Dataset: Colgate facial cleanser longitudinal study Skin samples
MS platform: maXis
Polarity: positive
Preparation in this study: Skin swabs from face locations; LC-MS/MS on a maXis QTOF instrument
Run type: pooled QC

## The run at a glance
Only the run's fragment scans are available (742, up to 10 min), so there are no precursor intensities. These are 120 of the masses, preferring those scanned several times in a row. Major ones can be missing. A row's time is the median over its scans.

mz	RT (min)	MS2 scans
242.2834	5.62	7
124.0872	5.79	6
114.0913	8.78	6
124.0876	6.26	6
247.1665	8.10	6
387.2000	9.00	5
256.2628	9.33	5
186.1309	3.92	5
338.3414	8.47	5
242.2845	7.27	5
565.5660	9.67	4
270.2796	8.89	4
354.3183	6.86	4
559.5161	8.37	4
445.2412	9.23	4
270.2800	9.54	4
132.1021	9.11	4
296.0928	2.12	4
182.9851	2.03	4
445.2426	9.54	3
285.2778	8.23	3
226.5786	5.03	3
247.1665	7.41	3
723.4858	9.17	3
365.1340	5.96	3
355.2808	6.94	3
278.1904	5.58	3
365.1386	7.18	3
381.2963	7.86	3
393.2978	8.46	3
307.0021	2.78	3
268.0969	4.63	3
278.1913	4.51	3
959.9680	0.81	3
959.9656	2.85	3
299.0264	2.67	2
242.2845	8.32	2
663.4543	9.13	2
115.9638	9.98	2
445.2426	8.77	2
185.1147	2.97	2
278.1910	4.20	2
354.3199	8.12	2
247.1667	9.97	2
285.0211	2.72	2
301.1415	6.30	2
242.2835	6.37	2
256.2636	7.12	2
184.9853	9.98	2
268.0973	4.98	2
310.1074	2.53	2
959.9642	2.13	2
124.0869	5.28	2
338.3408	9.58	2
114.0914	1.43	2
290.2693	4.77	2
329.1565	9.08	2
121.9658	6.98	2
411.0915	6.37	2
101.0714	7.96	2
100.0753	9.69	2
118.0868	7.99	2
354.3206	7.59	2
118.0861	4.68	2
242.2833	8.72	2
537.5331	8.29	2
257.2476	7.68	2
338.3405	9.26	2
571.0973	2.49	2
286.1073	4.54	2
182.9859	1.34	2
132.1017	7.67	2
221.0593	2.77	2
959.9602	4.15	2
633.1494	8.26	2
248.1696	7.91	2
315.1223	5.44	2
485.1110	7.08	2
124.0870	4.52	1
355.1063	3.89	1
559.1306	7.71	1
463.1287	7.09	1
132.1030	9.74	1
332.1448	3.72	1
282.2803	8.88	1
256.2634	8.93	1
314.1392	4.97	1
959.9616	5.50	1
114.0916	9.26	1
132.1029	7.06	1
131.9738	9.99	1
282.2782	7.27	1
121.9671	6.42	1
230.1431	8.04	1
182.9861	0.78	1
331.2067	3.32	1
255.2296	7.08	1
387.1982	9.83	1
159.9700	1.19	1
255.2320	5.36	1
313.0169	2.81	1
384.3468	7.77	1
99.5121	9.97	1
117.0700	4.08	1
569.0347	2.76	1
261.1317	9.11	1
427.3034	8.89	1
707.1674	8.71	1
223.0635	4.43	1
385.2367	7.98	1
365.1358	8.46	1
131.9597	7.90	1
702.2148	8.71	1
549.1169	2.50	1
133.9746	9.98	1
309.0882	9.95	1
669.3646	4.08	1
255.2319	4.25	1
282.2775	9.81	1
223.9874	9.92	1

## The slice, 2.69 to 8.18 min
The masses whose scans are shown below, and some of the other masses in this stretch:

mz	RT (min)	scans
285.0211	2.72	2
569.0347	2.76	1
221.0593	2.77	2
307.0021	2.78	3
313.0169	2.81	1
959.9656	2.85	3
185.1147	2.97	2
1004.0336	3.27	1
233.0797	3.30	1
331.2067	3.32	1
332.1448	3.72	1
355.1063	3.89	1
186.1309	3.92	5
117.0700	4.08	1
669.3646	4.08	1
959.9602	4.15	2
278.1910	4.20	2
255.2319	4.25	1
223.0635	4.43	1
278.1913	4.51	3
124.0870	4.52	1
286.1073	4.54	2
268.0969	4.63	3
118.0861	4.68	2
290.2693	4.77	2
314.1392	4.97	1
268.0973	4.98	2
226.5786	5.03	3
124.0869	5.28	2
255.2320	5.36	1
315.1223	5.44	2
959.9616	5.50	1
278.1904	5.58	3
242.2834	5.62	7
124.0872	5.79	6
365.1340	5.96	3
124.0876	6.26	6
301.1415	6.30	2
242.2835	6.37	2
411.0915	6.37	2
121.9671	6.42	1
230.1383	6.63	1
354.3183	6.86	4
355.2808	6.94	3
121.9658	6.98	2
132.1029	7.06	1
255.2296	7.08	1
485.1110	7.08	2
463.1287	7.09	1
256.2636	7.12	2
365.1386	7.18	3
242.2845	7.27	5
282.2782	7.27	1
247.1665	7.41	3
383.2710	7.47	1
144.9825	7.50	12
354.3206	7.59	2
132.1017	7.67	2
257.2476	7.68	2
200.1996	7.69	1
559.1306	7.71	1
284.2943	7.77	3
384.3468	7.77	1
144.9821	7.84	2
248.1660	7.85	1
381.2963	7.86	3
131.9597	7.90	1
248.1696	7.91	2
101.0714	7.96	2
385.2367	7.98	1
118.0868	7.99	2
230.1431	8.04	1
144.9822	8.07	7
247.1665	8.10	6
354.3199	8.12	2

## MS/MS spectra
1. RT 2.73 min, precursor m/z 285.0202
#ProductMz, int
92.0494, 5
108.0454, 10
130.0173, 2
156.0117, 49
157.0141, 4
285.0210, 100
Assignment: C10H9ClN4O2S, seen as [M+H]+. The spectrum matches Sulfachloropyridazine, c1(N)ccc(S(=O)(=O)Nc2ccc(Cl)nn2)cc1 (MSI level 2). The isomer Sulfaclozine (Nc1ccc(S(=O)(=O)Nc2cncc(Cl)n2)cc1) fits about as well. Belongs to Benzene and substituted derivatives.
Peak assignments:
- 285.0210 precursor
- 156.0117 C6H6NO2S+ loss of C4H4ClN3
- 130.0173 C4H5ClN3+ loss of C6H5NO2S
- 108.0454 C6H6NO+ loss of C4H4ClN3OS
- 92.0494 C6H6N+ loss of C4H4ClN3O2S

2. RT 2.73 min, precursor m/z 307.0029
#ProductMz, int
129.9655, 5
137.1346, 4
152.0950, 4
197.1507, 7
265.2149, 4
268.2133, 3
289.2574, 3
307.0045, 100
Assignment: Appears at about the same time as scan 1, and the two masses fit one molecule, C10H9ClN4O2S, as [M+H]+ there and [M+Na]+ here. That would make the ion C10H9ClN4NaO2S+.

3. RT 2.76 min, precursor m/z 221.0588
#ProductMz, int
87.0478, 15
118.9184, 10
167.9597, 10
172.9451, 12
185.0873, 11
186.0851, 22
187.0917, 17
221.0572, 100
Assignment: Best ion formula, uncertain: C10H10ClN4+. The call may need more than this one scan.

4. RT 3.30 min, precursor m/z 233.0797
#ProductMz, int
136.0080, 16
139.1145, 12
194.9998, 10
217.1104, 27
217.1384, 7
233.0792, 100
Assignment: Best ion formula, uncertain: C11H14NaO4+. A better scan would help confirm this.

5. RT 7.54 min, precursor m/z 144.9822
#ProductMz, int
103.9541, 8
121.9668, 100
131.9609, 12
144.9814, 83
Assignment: Likely inorganic or metal-containing ion. (p = 0.80)

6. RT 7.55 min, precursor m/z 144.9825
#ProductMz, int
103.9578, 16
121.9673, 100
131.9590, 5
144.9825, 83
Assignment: Likely inorganic or metal-containing ion. (p = 0.80)

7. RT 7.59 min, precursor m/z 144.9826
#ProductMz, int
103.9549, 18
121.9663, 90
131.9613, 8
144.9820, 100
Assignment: Best ion formula, uncertain: C2H7ClO3P+. A better scan would help confirm this. Much of the strong signal is not assigned to this ion.

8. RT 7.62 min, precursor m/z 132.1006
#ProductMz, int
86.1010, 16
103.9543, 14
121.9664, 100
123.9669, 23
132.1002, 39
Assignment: Best ion formula, uncertain: C6H14NO2+. Much of the strong signal is not assigned to this ion.

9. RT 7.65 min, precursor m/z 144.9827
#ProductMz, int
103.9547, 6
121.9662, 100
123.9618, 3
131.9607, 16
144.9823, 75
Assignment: Probably not a sample metabolite as such: chromium adduct ion, CrC2H7NO3+. (p = 0.86)

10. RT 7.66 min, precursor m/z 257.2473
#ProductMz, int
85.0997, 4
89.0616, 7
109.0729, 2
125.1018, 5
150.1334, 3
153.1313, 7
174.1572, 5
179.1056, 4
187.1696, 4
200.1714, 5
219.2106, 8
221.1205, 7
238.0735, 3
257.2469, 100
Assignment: Likely formula C16H32O2 ([M+H]+, ion C16H33O2+).

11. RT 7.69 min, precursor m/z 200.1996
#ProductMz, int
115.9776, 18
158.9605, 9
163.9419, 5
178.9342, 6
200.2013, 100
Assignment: Best ion formula, uncertain: C12H26NO+.

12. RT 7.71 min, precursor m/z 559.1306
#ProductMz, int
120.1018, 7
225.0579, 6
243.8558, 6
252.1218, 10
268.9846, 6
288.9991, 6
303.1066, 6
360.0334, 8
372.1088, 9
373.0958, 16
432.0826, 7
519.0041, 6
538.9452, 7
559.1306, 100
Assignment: Formula: undetermined. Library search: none.

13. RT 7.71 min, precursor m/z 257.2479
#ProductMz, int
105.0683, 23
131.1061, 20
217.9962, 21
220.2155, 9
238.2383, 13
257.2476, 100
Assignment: Best ion formula, uncertain: C16H33O2+.

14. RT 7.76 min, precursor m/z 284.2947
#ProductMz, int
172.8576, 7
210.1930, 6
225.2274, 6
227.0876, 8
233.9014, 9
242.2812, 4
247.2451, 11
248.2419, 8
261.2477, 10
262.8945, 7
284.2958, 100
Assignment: Best ion formula, uncertain: C18H38NO+.

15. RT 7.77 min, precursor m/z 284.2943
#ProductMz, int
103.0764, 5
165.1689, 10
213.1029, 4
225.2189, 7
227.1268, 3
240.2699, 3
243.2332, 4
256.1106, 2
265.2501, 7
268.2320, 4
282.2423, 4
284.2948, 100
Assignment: Likely formula C18H37NO ([M+H]+, ion C18H38NO+).

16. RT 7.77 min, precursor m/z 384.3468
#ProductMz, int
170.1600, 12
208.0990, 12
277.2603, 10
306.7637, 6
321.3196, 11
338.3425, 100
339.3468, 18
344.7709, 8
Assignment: Best ion formula, uncertain: C23H46NO3+. A better scan would help confirm this. (p = 0.88).
Peak assignments:
- 338.3425 C22H44NO+ loss of CH2O2

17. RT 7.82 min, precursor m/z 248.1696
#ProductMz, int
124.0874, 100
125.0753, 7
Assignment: Best ion formula, uncertain: C12H19N6+. The selected precursor is its M+1 isotope peak. (p = 0.88)

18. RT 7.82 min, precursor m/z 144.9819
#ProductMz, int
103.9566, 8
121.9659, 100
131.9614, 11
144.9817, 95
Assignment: Likely inorganic or metal-containing ion. (p = 0.80)

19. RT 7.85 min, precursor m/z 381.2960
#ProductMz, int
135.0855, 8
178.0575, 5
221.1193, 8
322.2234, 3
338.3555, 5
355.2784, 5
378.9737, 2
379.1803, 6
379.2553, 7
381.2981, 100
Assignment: Ion formula C21H42NaO4+; adduct and structure open. This ion alone may not settle the call.

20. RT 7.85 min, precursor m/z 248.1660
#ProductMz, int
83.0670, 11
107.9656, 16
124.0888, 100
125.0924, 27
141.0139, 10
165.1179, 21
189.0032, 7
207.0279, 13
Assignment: Candidate ion formulas, none certain: C12H26NO2S+ 0.15; C15H22NO2+ 0.09. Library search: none.

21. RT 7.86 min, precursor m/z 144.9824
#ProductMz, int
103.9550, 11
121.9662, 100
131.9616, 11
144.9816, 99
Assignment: Best ion formula, uncertain: C5H2N2NaS+. A better scan would help confirm this. Much of the strong signal is not assigned to this ion.

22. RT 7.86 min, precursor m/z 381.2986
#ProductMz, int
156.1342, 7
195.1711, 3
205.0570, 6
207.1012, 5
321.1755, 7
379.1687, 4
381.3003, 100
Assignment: Ion formula C21H42NaO4+; adduct and structure open. This ion alone may not settle the call.

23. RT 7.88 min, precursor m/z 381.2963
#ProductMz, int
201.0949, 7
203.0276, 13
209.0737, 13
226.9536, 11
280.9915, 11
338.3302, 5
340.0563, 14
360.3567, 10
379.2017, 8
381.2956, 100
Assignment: Ion formula C21H42NaO4+; adduct and structure open. This ion alone may not settle the call.

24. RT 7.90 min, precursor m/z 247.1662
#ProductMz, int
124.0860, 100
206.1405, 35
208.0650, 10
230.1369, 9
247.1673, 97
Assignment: Ion formula C12H19N6+; adduct and structure open. A better scan would help confirm this. (p = 0.95).
Peak assignments:
- 247.1673 precursor
- 206.1405 C10H16N5+ loss of C2H3N
- 124.0860 C6H10N3+ loss of C6H9N3

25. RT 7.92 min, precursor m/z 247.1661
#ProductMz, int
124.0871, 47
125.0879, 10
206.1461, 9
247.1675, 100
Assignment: Ion formula C12H19N6+; adduct and structure open. A better scan would help confirm this. (p = 0.97).
Peak assignments:
- 247.1675 precursor
- 124.0871 C6H10N3+ loss of C6H9N3

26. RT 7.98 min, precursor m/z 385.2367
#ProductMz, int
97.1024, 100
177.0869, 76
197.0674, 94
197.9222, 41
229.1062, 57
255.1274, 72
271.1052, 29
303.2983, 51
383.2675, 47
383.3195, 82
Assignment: Best ion formula, uncertain: C22H34NaO4+. This ion alone may not settle the call.

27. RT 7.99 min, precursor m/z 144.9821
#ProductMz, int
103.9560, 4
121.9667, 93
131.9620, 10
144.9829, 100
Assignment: Likely inorganic or metal-containing ion. (p = 0.80)

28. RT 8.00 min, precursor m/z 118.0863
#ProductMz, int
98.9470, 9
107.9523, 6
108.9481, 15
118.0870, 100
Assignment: Best ion formula, uncertain: C5H12NO2+.

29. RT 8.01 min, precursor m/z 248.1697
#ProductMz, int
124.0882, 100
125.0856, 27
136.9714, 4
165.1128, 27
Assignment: Ion formula C12H19N6+; adduct and structure open. The selected precursor is its M+1 isotope peak.

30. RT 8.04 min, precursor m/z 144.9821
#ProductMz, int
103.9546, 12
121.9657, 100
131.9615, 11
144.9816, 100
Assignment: Best ion formula, uncertain: C5H2N2NaS+. A better scan would help confirm this. Much of the strong signal is not assigned to this ion.

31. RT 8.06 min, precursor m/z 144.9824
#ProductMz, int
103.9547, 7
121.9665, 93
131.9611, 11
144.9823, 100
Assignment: Best ion formula, uncertain: C5H2N2NaS+. A better scan would help confirm this. Much of the strong signal is not assigned to this ion.

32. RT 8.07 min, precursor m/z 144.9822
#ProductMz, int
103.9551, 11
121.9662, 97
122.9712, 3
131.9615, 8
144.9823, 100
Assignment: Best ion formula, uncertain: C5H2N2NaS+. A better scan would help confirm this. Much of the strong signal is not assigned to this ion.

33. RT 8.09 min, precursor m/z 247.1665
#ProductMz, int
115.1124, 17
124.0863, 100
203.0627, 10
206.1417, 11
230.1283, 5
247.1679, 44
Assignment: Ion formula C12H19N6+; adduct and structure open. A better scan would help confirm this. (p = 0.96).
Peak assignments:
- 247.1679 precursor
- 124.0863 C6H10N3+ loss of C6H9N3

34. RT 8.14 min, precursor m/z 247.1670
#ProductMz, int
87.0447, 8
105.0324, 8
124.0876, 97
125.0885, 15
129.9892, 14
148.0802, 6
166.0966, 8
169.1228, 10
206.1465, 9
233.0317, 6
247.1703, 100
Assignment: Possibly a dimer of the ion at 124.0876. Candidate ion formulas, none certain: C16H23O2+ 0.26. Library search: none.

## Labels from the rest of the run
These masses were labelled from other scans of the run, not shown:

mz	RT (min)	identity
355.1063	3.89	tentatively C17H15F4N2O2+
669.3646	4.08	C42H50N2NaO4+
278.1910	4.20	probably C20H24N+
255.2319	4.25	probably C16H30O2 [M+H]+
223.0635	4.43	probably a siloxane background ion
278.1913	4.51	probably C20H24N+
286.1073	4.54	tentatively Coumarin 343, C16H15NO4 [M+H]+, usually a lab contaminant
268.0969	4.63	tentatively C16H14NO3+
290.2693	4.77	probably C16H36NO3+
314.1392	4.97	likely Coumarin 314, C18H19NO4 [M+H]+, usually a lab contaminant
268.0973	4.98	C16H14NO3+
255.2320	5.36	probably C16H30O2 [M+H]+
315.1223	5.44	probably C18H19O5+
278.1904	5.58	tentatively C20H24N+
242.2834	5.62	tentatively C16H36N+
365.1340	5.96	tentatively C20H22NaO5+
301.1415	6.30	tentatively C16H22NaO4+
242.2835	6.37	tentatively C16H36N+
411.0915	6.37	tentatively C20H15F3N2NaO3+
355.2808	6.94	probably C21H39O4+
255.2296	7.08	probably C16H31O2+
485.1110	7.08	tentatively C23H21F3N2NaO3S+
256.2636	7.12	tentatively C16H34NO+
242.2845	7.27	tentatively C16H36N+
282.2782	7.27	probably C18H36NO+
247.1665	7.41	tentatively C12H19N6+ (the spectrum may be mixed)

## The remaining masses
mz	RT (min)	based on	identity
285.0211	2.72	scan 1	putatively Sulfachloropyridazine or an isomer, C10H9ClN4O2S [M+H]+, often an added standard
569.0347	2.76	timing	probably [2M+H]+ of the molecule that gives 285.0211 (putatively Sulfachloropyridazine or an isomer), often an added standard
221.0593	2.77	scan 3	tentatively C10H10ClN4+
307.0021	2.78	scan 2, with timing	probably [M+Na]+ of the molecule that gives 285.0211 (putatively Sulfachloropyridazine or an isomer), often an added standard
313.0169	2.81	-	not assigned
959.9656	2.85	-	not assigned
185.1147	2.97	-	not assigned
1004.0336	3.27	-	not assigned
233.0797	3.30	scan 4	tentatively C11H14NaO4+
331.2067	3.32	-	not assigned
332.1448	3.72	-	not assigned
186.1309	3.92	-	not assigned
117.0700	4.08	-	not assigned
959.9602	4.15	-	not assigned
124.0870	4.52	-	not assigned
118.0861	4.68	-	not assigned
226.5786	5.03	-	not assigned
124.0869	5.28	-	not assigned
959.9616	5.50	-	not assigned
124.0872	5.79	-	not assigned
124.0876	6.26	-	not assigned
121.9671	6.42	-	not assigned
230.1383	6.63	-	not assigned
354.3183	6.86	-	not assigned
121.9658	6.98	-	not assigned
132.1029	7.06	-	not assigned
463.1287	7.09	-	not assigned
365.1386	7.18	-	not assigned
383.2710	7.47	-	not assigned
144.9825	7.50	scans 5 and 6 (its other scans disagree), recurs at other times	probably an inorganic or metal-containing ion (perhaps background, or a peak's tail)
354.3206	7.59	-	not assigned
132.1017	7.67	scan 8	tentatively C6H14NO2+ (the spectrum may be mixed)
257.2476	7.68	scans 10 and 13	probably C16H32O2 [M+H]+
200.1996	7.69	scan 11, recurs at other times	tentatively C12H26NO+ (perhaps background, or a peak's tail)
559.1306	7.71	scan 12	not assigned
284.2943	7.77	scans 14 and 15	probably C18H37NO [M+H]+
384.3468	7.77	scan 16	tentatively C23H46NO3+
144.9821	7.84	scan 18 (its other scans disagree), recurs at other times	probably an inorganic or metal-containing ion (perhaps background, or a peak's tail)
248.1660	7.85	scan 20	not assigned
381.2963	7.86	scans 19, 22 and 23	probably C21H42NaO4+
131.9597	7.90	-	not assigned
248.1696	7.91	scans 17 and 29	perhaps an isotope peak of C12H19N6+
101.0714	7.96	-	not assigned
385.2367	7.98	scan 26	tentatively C22H34NaO4+
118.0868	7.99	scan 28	tentatively C5H12NO2+
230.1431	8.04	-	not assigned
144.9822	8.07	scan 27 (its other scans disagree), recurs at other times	probably an inorganic or metal-containing ion (perhaps background, or a peak's tail)
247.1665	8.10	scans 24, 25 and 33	probably C12H19N6+
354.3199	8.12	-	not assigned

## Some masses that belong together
- At 2.72 min, 3 masses probably come from one molecule, putatively Sulfachloropyridazine or an isomer (C10H9ClN4O2S), often an added standard: 285.0211 [M+H]+, 307.0021 [M+Na]+ and 569.0347 [2M+H]+.